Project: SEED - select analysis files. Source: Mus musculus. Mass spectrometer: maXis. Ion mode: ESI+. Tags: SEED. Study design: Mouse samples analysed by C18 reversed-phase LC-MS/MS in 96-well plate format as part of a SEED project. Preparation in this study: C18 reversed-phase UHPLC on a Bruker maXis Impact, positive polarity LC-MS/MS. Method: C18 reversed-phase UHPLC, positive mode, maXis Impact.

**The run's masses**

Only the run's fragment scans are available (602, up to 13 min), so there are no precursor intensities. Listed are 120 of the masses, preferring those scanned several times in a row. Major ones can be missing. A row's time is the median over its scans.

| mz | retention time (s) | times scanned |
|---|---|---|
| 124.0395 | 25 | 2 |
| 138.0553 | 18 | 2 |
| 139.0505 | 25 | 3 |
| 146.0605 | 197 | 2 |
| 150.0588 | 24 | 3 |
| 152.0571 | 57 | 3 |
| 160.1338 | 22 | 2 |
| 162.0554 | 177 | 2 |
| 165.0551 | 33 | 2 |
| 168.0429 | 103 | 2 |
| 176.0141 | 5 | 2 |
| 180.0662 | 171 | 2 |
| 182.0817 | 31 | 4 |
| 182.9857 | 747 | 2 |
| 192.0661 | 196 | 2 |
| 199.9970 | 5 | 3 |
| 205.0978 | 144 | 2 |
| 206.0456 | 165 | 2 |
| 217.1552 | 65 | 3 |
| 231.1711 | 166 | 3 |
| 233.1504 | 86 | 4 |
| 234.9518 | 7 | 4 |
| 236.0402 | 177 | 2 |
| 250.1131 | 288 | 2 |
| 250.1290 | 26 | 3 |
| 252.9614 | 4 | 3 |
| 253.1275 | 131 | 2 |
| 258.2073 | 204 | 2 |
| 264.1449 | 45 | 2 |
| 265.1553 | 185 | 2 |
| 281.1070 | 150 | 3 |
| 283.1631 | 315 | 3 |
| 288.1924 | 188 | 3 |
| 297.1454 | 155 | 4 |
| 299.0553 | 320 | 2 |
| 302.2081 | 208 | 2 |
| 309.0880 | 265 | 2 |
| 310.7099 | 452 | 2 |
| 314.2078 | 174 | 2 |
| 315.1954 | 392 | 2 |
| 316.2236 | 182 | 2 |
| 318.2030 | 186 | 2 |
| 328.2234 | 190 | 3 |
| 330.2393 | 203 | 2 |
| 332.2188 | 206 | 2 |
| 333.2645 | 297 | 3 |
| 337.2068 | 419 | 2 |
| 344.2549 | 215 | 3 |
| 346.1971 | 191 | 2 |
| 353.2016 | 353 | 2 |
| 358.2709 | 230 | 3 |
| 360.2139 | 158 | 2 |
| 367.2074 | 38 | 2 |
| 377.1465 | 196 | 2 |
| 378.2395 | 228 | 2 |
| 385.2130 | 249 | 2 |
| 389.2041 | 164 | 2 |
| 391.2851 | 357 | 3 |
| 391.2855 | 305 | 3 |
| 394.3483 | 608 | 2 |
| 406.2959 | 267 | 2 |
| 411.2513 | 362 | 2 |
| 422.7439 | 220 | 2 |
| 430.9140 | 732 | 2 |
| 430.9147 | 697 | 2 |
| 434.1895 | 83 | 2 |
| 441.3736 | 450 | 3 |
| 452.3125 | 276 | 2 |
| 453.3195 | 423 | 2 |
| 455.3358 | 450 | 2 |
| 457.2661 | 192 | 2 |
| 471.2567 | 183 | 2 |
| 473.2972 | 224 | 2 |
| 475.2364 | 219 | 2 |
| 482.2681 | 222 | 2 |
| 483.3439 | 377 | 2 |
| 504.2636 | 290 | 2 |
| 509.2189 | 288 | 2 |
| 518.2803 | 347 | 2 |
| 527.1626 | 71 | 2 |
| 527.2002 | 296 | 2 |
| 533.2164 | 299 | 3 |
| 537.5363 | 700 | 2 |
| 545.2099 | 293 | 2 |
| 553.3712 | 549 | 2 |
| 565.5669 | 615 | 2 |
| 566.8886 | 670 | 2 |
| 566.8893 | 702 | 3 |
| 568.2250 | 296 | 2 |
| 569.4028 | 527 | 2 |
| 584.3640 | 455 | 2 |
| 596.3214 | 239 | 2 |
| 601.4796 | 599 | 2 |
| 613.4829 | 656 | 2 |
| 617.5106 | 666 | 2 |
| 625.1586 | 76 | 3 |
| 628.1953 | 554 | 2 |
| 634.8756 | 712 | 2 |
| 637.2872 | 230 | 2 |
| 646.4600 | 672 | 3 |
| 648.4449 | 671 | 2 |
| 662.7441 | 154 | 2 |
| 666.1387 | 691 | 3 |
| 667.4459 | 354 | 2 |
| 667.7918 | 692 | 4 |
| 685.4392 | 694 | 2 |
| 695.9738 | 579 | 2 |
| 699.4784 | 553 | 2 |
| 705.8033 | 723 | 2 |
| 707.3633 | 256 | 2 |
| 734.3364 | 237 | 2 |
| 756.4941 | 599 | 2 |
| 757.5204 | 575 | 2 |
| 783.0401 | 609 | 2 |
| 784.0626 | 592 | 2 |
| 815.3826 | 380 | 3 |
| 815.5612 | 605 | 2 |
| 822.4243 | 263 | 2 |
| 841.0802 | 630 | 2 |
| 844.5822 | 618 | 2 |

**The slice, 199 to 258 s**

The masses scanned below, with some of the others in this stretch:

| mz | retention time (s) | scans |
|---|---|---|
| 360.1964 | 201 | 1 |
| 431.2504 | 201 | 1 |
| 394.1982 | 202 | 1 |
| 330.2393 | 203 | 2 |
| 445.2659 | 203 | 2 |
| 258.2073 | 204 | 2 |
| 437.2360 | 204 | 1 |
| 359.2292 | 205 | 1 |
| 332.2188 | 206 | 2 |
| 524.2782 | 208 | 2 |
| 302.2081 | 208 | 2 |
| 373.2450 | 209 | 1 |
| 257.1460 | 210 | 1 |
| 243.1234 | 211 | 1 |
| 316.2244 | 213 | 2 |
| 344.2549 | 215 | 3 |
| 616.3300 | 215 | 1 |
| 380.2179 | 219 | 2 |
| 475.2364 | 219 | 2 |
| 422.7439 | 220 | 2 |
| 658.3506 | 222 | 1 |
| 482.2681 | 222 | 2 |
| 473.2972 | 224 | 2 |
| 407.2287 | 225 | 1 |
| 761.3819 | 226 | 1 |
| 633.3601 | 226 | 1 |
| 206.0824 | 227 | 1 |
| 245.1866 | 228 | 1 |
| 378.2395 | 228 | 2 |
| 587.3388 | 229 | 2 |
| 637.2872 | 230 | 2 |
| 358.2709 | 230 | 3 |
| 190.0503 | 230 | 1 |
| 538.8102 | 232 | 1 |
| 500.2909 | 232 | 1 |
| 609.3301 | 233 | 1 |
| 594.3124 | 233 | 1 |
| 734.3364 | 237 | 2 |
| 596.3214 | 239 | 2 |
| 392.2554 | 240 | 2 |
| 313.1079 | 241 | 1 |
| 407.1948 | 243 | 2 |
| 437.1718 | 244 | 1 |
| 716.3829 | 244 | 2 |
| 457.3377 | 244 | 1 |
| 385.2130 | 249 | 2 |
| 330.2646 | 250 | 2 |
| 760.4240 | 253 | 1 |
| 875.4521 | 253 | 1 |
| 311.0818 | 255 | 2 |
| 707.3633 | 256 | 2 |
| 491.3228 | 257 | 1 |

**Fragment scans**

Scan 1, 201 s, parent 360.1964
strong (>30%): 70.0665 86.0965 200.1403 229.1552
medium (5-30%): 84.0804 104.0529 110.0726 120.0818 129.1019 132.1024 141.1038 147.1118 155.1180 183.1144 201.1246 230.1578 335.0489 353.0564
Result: Ion C16H30N3O4S+, likely [M+H]+ of C16H29N3O4S; structure open. (p = 0.90).
Possible structures for C16H29N3O4S [M+H]+ (probability):
Met-Pro-Ile, CCC(C)C(NC(=O)C1CCCN1C(=O)C(N)CCSC)C(=O)O, p=0.10
Met-Pro-Leu, CSCCC(N)C(=O)N1CCCC1C(=O)NC(CC(C)C)C(=O)O, p=0.05
none of these, p=0.85
Peak assignments:
229.1552 C11H21N2O3+
201.1246 C9H17N2O3+
200.1403 C9H18N3O2+
183.1144 C9H15N2O2+
155.1180 C8H15N2O+
132.1024 C6H14NO2+
129.1019 C6H13N2O+
120.0818 C8H10N+
104.0529 C4H10NS+
86.0965 C5H12N+
84.0804 C5H10N+

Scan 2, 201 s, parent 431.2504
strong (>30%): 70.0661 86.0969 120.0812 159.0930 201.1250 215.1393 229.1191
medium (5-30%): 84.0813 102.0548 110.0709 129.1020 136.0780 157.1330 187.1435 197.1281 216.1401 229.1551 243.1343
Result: Fragments with one fitting formula: 120.0812 C8H10N+, 102.0548 C4H8NO2+, 86.0969 C5H12N+, 84.0813 C5H10N+. Possible markers: 120.0812 (phenylalanine immonium), 86.0969 (leucine or isoleucine immonium), 84.0813 (lysine or pipecolate immonium).

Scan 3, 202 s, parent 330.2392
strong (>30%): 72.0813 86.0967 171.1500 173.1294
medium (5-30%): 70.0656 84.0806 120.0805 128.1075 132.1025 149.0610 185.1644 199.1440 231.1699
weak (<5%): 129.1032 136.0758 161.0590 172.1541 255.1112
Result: Ion C16H32N3O4+, likely [M+H]+ of C16H31N3O4; structure open. (p = 0.94).
Possible structures for C16H31N3O4 [M+H]+ (probability):
Val-Val-Leu, CC(C)CC(NC(=O)C(NC(=O)C(N)C(C)C)C(C)C)C(=O)O, p=0.29
Val-Val-Ile, CCC(C)C(NC(=O)C(NC(=O)C(N)C(C)C)C(C)C)C(=O)O, p=0.18
none of these, p=0.53
Peak assignments:
199.1440 C10H19N2O2+
173.1294 C8H17N2O2+
171.1500 C9H19N2O+
149.0610 C9H9O2+
136.0758 C8H10NO+
132.1025 C6H14NO2+
129.1032 C6H13N2O+
128.1075 C7H14NO+
120.0805 C8H10N+
86.0967 C5H12N+
84.0806 C5H10N+
72.0813 C4H10N+
70.0656 C4H8N+

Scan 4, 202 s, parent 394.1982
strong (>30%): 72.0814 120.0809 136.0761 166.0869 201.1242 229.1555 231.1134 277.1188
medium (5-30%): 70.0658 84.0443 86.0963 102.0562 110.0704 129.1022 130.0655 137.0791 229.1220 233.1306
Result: [M+H]+ of C19H27N3O6; probably Glu-Val-Phe, CC(C)C(NC(=O)C(N)CCC(=O)O)C(=O)NC(Cc1ccccc1)C(=O)O or a near isomer. (p = 0.86).
Possible structures for C19H27N3O6 [M+H]+ (probability):
Glu-Val-Phe, CC(C)C(NC(=O)C(N)CCC(=O)O)C(=O)NC(Cc1ccccc1)C(=O)O, p=0.06
Glu-Phe-Val, CC(C)C(NC(=O)C(Cc1ccccc1)NC(=O)C(N)CCC(=O)O)C(=O)O, p=0.04
none of these, p=0.90
Peak assignments:
277.1188 C14H17N2O4+
231.1134 C13H15N2O2+
229.1555 C11H21N2O3+
229.1220 C13H15N3O+•
201.1242 C9H17N2O3+
166.0869 C9H12NO2+
136.0761 C8H10NO+
130.0655 C9H8N+
129.1022 C6H13N2O+
120.0809 C8H10N+
102.0562 C4H8NO2+
86.0963 C5H12N+
84.0443 C4H6NO+
72.0814 C4H10N+
70.0658 C4H8N+

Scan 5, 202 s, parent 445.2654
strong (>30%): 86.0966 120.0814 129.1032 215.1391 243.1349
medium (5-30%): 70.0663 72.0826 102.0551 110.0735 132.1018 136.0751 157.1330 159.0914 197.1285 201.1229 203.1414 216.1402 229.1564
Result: Ion C20H37N4O7+, likely [M+H]+ of C20H36N4O7; structure open. (p = 0.80).
Peak assignments:
243.1349 C11H19N2O4+
215.1391 C10H19N2O3+
203.1414 C12H17N3+•
197.1285 C10H17N2O2+
159.0914 C10H11N2+
136.0751 C6H8N4+•
132.1018 C6H14NO2+
129.1032 C6H13N2O+
120.0814 C8H10N+
102.0551 C4H8NO2+
86.0966 C5H12N+
70.0663 C4H8N+

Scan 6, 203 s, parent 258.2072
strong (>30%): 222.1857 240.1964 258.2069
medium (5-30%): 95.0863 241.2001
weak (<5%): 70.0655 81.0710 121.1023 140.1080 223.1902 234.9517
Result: Ion C14H28NO3+, likely [M+H]+ of C14H27NO3; structure open. (p = 0.94).
Possible structures for C14H27NO3 [M+H]+ (probability):
CC1NC(CCCCCCCC(=O)O)CCC1O, p=0.21
none of these, p=0.79
Peak assignments:
258.2069 C14H28NO3+ (precursor)
240.1964 C14H26NO2+ loss of H2O
222.1857 C14H24NO+ loss of 2 H2O
95.0863 C7H11+

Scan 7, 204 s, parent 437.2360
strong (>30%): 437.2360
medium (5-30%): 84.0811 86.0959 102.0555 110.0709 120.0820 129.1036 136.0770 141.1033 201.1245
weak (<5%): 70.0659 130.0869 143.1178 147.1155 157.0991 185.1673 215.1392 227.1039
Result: Fragments with one fitting formula: 141.1033 C7H13N2O+, 130.0869 C6H12NO2+, 102.0555 C4H8NO2+, 84.0811 C5H10N+, 70.0659 C4H8N+. Possible markers: 84.0811 (lysine or pipecolate immonium), 70.0659 (proline immonium).

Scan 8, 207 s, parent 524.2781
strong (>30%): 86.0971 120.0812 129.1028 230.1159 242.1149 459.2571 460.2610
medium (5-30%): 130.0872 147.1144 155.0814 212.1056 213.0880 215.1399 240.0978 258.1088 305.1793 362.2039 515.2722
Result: Fragments with one fitting formula: 130.0872 C6H12NO2+, 129.1028 C6H13N2O+, 120.0812 C8H10N+, 86.0971 C5H12N+. Possible markers: 120.0812 (phenylalanine immonium), 86.0971 (leucine or isoleucine immonium).

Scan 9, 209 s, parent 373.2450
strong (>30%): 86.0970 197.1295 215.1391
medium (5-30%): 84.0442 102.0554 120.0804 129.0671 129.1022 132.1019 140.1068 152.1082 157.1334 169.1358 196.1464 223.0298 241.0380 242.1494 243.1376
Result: Ion C17H33N4O5+, likely [M+H]+ of C17H32N4O5; structure open. (p = 0.85).
Peak assignments:
243.1376 C14H17N3O+•
215.1391 C10H19N2O3+
197.1295 C10H17N2O2+
157.1334 C8H17N2O+
152.1082 C9H14NO+
140.1068 C8H14NO+
132.1019 C6H14NO2+
129.1022 C6H13N2O+
129.0671 C5H9N2O2+
120.0804 C8H10N+
102.0554 C4H8NO2+
86.0970 C5H12N+
84.0442 C4H6NO+

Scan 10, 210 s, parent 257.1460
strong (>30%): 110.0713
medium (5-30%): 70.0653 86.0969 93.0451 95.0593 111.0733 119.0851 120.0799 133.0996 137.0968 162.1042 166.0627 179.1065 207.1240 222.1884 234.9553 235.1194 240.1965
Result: Fragments with one fitting formula: 86.0969 C5H12N+, 70.0653 C4H8N+.

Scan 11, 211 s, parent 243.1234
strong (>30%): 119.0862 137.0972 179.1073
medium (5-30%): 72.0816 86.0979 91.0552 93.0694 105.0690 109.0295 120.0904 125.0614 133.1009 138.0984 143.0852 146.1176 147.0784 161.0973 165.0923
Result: Losses from the precursor: CH2O2 + H2O to 179.1073. Fragments with one fitting formula: 137.0972 C9H13O+, 119.0862 C9H11+, 91.0552 C7H7+, 72.0816 C4H10N+. Possible markers: 91.0552 (benzyl or tropylium).

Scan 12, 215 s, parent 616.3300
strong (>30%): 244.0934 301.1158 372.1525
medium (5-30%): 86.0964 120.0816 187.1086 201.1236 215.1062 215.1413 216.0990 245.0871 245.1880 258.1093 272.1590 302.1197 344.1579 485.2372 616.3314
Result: Fragments with one fitting formula: 120.0816 C8H10N+, 86.0964 C5H12N+. Possible markers: 86.0964 (leucine or isoleucine immonium).

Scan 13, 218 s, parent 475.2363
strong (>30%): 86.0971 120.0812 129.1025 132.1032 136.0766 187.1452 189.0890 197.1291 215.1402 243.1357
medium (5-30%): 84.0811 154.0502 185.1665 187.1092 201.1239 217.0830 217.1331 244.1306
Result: Fragments with one fitting formula: 154.0502 C7H8NO3+, 136.0766 C8H10NO+, 129.1025 C6H13N2O+, 120.0812 C8H10N+, 86.0971 C5H12N+, 84.0811 C5H10N+. Possible markers: 136.0766 (tyrosine immonium), 120.0812 (phenylalanine immonium), 86.0971 (leucine or isoleucine immonium).

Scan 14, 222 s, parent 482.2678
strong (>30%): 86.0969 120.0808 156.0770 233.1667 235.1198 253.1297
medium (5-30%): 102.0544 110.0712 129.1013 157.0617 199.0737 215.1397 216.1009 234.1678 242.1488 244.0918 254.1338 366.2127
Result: Fragments with one fitting formula: 157.0617 C6H9N2O3+, 156.0770 C6H10N3O2+, 120.0808 C8H10N+, 110.0712 C5H8N3+, 86.0969 C5H12N+. Possible markers: 120.0808 (phenylalanine immonium), 110.0712 (histidine immonium), 86.0969 (leucine or isoleucine immonium).

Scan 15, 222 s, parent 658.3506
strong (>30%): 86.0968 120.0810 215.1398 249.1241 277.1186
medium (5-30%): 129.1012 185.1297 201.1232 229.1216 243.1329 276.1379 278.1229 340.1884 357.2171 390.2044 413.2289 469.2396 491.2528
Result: Fragments with one fitting formula: 120.0810 C8H10N+, 86.0968 C5H12N+. Possible markers: 120.0810 (phenylalanine immonium), 86.0968 (leucine or isoleucine immonium).

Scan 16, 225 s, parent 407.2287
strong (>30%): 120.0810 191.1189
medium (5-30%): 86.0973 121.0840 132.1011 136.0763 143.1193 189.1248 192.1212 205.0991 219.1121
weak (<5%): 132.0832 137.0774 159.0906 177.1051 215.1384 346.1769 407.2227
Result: Ion C20H31N4O5+, likely [M+H]+ of C20H30N4O5; structure open. (p = 0.95). Likely class: Polypeptides.
Possible structures for C20H30N4O5 [M+H]+ (probability):
CCC(C)C(NC(=O)CNC(=O)C(Cc1ccccc1)NC(=O)C(C)N)C(=O)O (in silico), p=0.10
CC(C)CC(NC(=O)CNC(=O)C(Cc1ccccc1)NC(=O)C(C)N)C(=O)O (in silico), p=0.03
none of these, p=0.87
Peak assignments:
191.1189 C11H15N2O+
189.1248 C8H17N2O3+
143.1193 C7H15N2O+
136.0763 C8H10NO+
120.0810 C8H10N+
86.0973 C5H12N+

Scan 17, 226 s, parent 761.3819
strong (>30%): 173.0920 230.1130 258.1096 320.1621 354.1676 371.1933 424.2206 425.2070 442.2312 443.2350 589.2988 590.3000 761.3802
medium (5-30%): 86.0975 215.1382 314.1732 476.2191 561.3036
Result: Ion C35H53N8O11+, likely [M+H]+ of C35H52N8O11; structure open. (p = 0.82). Likely class: Polypeptides.
Peak assignments:
761.3802 C35H53N8O11+ (precursor)
589.2988 C28H41N6O8+
476.2191 C27H30N3O5+
230.1130 C7H14N6O3+•
173.0920 C7H13N2O3+
86.0975 C5H12N+

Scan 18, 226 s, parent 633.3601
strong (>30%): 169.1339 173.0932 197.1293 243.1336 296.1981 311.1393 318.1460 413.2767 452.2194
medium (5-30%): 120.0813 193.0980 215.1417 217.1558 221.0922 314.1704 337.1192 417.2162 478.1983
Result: Tentative composition C31H49N6O8+. (p = 0.59).
Possible structures for C31H48N6O8 [M+H]+ (probability):
CC(C)C(NC(=O)C(NC(=O)C(NC(=O)C1CCCN1C(=O)C(Cc1ccc(O)cc1)NC(=O)CN)C(C)C)C(C)C)C(=O)O (in silico), p=0.21
none of these, p=0.79
Peak assignments:
452.2194 C27H32O6+•
413.2767 C20H37N4O5+
337.1192 C19H17N2O4+
318.1460 C16H20N3O4+
311.1393 C18H19N2O3+
296.1981 C15H26N3O3+
243.1336 C9H17N5O3+•
221.0922 C11H13N2O3+
217.1558 C10H21N2O3+
215.1417 C13H17N3+•
197.1293 C10H17N2O2+
193.0980 C10H13N2O2+
173.0932 C7H13N2O3+
169.1339 C9H17N2O+
120.0813 C8H10N+

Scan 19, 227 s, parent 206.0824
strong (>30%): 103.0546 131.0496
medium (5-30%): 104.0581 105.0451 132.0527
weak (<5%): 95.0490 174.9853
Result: Tentative composition C11H12NO3+. A better scan would help confirm this. (p = 0.82).
Peak assignments:
131.0496 C9H7O+ loss of C2H5NO2
103.0546 C8H7+

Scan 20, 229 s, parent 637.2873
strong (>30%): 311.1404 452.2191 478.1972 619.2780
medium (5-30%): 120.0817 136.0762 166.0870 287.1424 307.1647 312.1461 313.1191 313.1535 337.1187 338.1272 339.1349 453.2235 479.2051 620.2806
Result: Ion C33H41N4O9+, likely [M+H]+ of C33H40N4O9; structure open. (p = 0.92).
Possible structures for C33H40N4O9 [M+H]+ (probability):
CC1=C(CCC(=O)O)C(=Cc2[nH]c(CC3NC(=O)C(C(O)CO)=C3C)c(C)c2CCC(=O)O)N=C1C=C1NC(=O)C(C)=C1CCO (in silico), p=0.06
Cc1c(C=O)[nH]c(Cc2[nH]c3c(c2C)C(=O)C(C(=O)O)C3c2[nH]c(CC3NC(=O)C(CO)C3C)c(C)c2CCC(=O)O)c1CCO (in silico), p=0.04
none of these, p=0.90
Peak assignments:
619.2780 C33H39N4O8+ loss of H2O
479.2051 C23H31N2O9+
478.1972 C26H28N3O6+
452.2191 C25H30N3O5+
339.1349 C19H19N2O4+
338.1272 C19H18N2O4+•
337.1187 C19H17N2O4+
313.1535 C15H23NO6+•
313.1191 C17H17N2O4+
311.1404 C18H19N2O3+
287.1424 C19H17N3+•
166.0870 C9H12NO2+
136.0762 C8H10NO+
120.0817 C8H10N+

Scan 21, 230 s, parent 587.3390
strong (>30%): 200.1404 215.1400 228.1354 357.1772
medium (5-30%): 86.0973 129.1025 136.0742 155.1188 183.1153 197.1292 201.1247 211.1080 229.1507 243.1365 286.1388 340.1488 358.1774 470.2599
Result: Ion C26H47N6O9+, likely [M+H]+ of C26H46N6O9; structure open. (p = 0.98). Likely class: Carboxylic acids and derivatives.
Peak assignments:
357.1772 C15H25N4O6+
243.1365 C12H15N6+
228.1354 C10H18N3O3+
215.1400 C10H19N2O3+
211.1080 C10H15N2O3+
201.1247 C9H17N2O3+
200.1404 C9H18N3O2+
197.1292 C10H17N2O2+
155.1188 C8H15N2O+
129.1025 C6H13N2O+
86.0973 C5H12N+

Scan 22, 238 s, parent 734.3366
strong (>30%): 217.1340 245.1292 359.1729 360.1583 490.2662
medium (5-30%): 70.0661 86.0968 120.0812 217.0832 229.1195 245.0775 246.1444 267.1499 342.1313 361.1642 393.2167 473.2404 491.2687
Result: Ion C33H48N7O12+, likely [M+H]+ of C33H47N7O12; structure open. (p = 0.95).
Peak assignments:
360.1583 C19H18N7O+
359.1729 C18H23N4O4+
267.1499 C17H19N2O+
245.1292 C14H17N2O2+
245.0775 C9H13N2O6+
217.1340 C13H17N2O+
120.0812 C8H10N+
86.0968 C5H12N+
70.0661 C4H8N+

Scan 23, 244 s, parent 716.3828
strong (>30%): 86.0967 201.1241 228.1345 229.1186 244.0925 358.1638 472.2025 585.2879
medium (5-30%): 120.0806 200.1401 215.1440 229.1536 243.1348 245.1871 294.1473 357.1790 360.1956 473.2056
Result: Fragments with one fitting formula: 120.0806 C8H10N+, 86.0967 C5H12N+. Possible markers: 120.0806 (phenylalanine immonium), 86.0967 (leucine or isoleucine immonium).

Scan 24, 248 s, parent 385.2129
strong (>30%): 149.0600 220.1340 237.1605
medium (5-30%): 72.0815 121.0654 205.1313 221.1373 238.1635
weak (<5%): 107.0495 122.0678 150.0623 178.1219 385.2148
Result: Ion formula C22H29N2O4+; adduct and structure open. (p = 0.99).
Peak assignments:
385.2148 C22H29N2O4+ (precursor)
237.1605 C13H21N2O2+
220.1340 C13H18NO2+
149.0600 C9H9O2+
121.0654 C8H9O+
107.0495 C7H7O+
72.0815 C4H10N+

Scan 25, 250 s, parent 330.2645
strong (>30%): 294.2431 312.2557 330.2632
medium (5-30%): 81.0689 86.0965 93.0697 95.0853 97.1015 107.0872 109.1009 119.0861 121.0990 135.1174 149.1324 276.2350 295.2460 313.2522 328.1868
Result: Ion C18H36NO4+, likely [M+H]+ of C18H35NO4; structure open.

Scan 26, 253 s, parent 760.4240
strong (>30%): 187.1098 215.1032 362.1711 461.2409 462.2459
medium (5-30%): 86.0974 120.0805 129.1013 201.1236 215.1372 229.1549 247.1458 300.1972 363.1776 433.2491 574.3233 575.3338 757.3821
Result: Fragments with one fitting formula: 120.0805 C8H10N+. Possible markers: 120.0805 (phenylalanine immonium).

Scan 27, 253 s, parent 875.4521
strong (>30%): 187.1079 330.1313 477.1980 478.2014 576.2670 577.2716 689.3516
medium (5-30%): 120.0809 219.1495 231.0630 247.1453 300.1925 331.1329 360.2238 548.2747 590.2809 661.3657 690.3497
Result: Fragments with one fitting formula: 120.0809 C8H10N+.

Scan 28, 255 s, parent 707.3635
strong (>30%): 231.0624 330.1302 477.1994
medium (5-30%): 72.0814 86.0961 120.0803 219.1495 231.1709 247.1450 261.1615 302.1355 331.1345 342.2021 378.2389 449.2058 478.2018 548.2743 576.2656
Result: Ion C33H51N6O11+, likely [M+H]+ of C33H50N6O11; structure open. (p = 0.92).
Peak assignments:
548.2743 C26H38N5O8+
477.1994 C22H29N4O8+
378.2389 C20H32N3O4+
330.1302 C13H20N3O7+
302.1355 C12H20N3O6+
261.1615 C15H21N2O2+
247.1450 C14H19N2O2+
231.1709 C11H23N2O3+
219.1495 C13H19N2O+
120.0803 C8H10N+
86.0961 C5H12N+
72.0814 C4H10N+

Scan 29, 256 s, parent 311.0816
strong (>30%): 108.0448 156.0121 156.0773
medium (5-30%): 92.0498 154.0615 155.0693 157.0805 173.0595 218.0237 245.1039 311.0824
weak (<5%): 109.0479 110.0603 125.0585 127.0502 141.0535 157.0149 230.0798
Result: [M+H]+ of C12H14N4O4S, probably Sulfadimethoxine, COc1cc(NS(=O)(=O)c2ccc(N)cc2)nc(OC)n1. (p = 0.79). Likely class: Benzene and substituted derivatives.
Possible structures for C12H14N4O4S [M+H]+ (probability):
Sulfadimethoxine, COc1cc(NS(=O)(=O)c2ccc(N)cc2)nc(OC)n1, p=0.79
sulphamoprine, COc1cc(OC)nc(NS(=O)(=O)c2ccc(N)cc2)n1, p=0.09
Sulfadoxine, COc1ncnc(NS(=O)(=O)c2ccc(N)cc2)c1OC, p=0.05
none of these, p=0.07
Peak assignments:
311.0824 C12H15N4O4S+ (precursor)
245.1039 C12H13N4O2+ loss of H2O2S
218.0237 C6H8N3O4S+ from *S(=O)(=O)Nc1cc(OC)nc(OC)n1
156.0773 C6H10N3O2+ from *Nc1cc(OC)nc(OC)n1
156.0121 C6H6NO2S+ from *S(=O)(=O)c1ccc(N)cc1
154.0615 C6H8N3O2+ from *Nc1cc(OC)nc(OC)n1
127.0502 C5H7N2O2+
108.0448 C6H6NO+
92.0498 C6H6N+ from *c1ccc(N)cc1

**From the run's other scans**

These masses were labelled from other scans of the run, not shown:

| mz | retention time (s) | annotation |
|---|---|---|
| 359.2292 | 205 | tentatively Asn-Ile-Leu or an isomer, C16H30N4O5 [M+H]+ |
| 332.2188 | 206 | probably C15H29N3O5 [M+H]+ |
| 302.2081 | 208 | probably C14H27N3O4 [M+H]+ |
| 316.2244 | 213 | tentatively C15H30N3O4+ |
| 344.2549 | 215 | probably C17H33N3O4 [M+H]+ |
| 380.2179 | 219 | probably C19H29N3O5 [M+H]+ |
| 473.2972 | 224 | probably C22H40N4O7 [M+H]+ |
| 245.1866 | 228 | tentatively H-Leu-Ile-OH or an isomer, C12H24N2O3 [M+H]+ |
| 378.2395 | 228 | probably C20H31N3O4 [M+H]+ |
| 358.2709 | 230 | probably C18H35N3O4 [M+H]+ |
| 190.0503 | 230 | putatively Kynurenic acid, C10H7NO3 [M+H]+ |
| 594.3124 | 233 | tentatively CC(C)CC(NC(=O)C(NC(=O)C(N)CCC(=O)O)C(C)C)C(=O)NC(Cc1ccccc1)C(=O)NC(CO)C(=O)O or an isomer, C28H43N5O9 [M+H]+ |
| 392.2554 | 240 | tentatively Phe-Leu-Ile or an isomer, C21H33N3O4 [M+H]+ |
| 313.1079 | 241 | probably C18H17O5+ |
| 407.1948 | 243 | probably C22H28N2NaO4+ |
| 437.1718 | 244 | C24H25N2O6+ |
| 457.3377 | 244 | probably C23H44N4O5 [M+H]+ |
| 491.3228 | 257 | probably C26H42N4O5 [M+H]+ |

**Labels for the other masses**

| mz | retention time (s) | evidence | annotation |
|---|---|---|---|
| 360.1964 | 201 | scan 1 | probably C16H29N3O4S [M+H]+ |
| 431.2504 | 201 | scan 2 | not assigned |
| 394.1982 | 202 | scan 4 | likely Glu-Val-Phe or an isomer, C19H27N3O6 [M+H]+ |
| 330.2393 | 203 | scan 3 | probably C16H31N3O4 [M+H]+ |
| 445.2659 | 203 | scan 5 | probably C20H36N4O7 [M+H]+ |
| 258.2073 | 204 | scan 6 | probably C14H27NO3 [M+H]+ |
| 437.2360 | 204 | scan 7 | not assigned |
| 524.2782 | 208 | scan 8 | not assigned |
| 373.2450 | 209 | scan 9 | probably C17H32N4O5 [M+H]+ |
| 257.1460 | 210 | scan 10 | not assigned |
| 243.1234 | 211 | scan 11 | not assigned |
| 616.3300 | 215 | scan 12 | not assigned |
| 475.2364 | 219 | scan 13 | not assigned |
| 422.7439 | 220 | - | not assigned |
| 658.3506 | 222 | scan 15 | not assigned |
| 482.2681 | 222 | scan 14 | not assigned |
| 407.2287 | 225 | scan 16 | probably C20H30N4O5 [M+H]+ |
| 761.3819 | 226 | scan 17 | probably C35H52N8O11 [M+H]+ |
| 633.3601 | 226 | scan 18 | tentatively C31H49N6O8+ |
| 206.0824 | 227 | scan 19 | tentatively C11H12NO3+ |
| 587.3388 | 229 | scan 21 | probably C26H46N6O9 [M+H]+ |
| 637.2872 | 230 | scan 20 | probably C33H40N4O9 [M+H]+ |
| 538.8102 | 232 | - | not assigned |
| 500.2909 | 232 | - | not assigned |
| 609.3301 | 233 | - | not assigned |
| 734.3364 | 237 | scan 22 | probably C33H47N7O12 [M+H]+ |
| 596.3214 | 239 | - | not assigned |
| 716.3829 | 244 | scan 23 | not assigned |
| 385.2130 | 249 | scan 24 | C22H29N2O4+ |
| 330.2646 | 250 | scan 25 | probably C18H35NO4 [M+H]+ |
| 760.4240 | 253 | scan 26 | not assigned |
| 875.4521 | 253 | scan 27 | not assigned |
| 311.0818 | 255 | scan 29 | likely Sulfadimethoxine, C12H14N4O4S [M+H]+, often an added standard |
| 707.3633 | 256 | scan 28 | probably C33H50N6O11 [M+H]+ |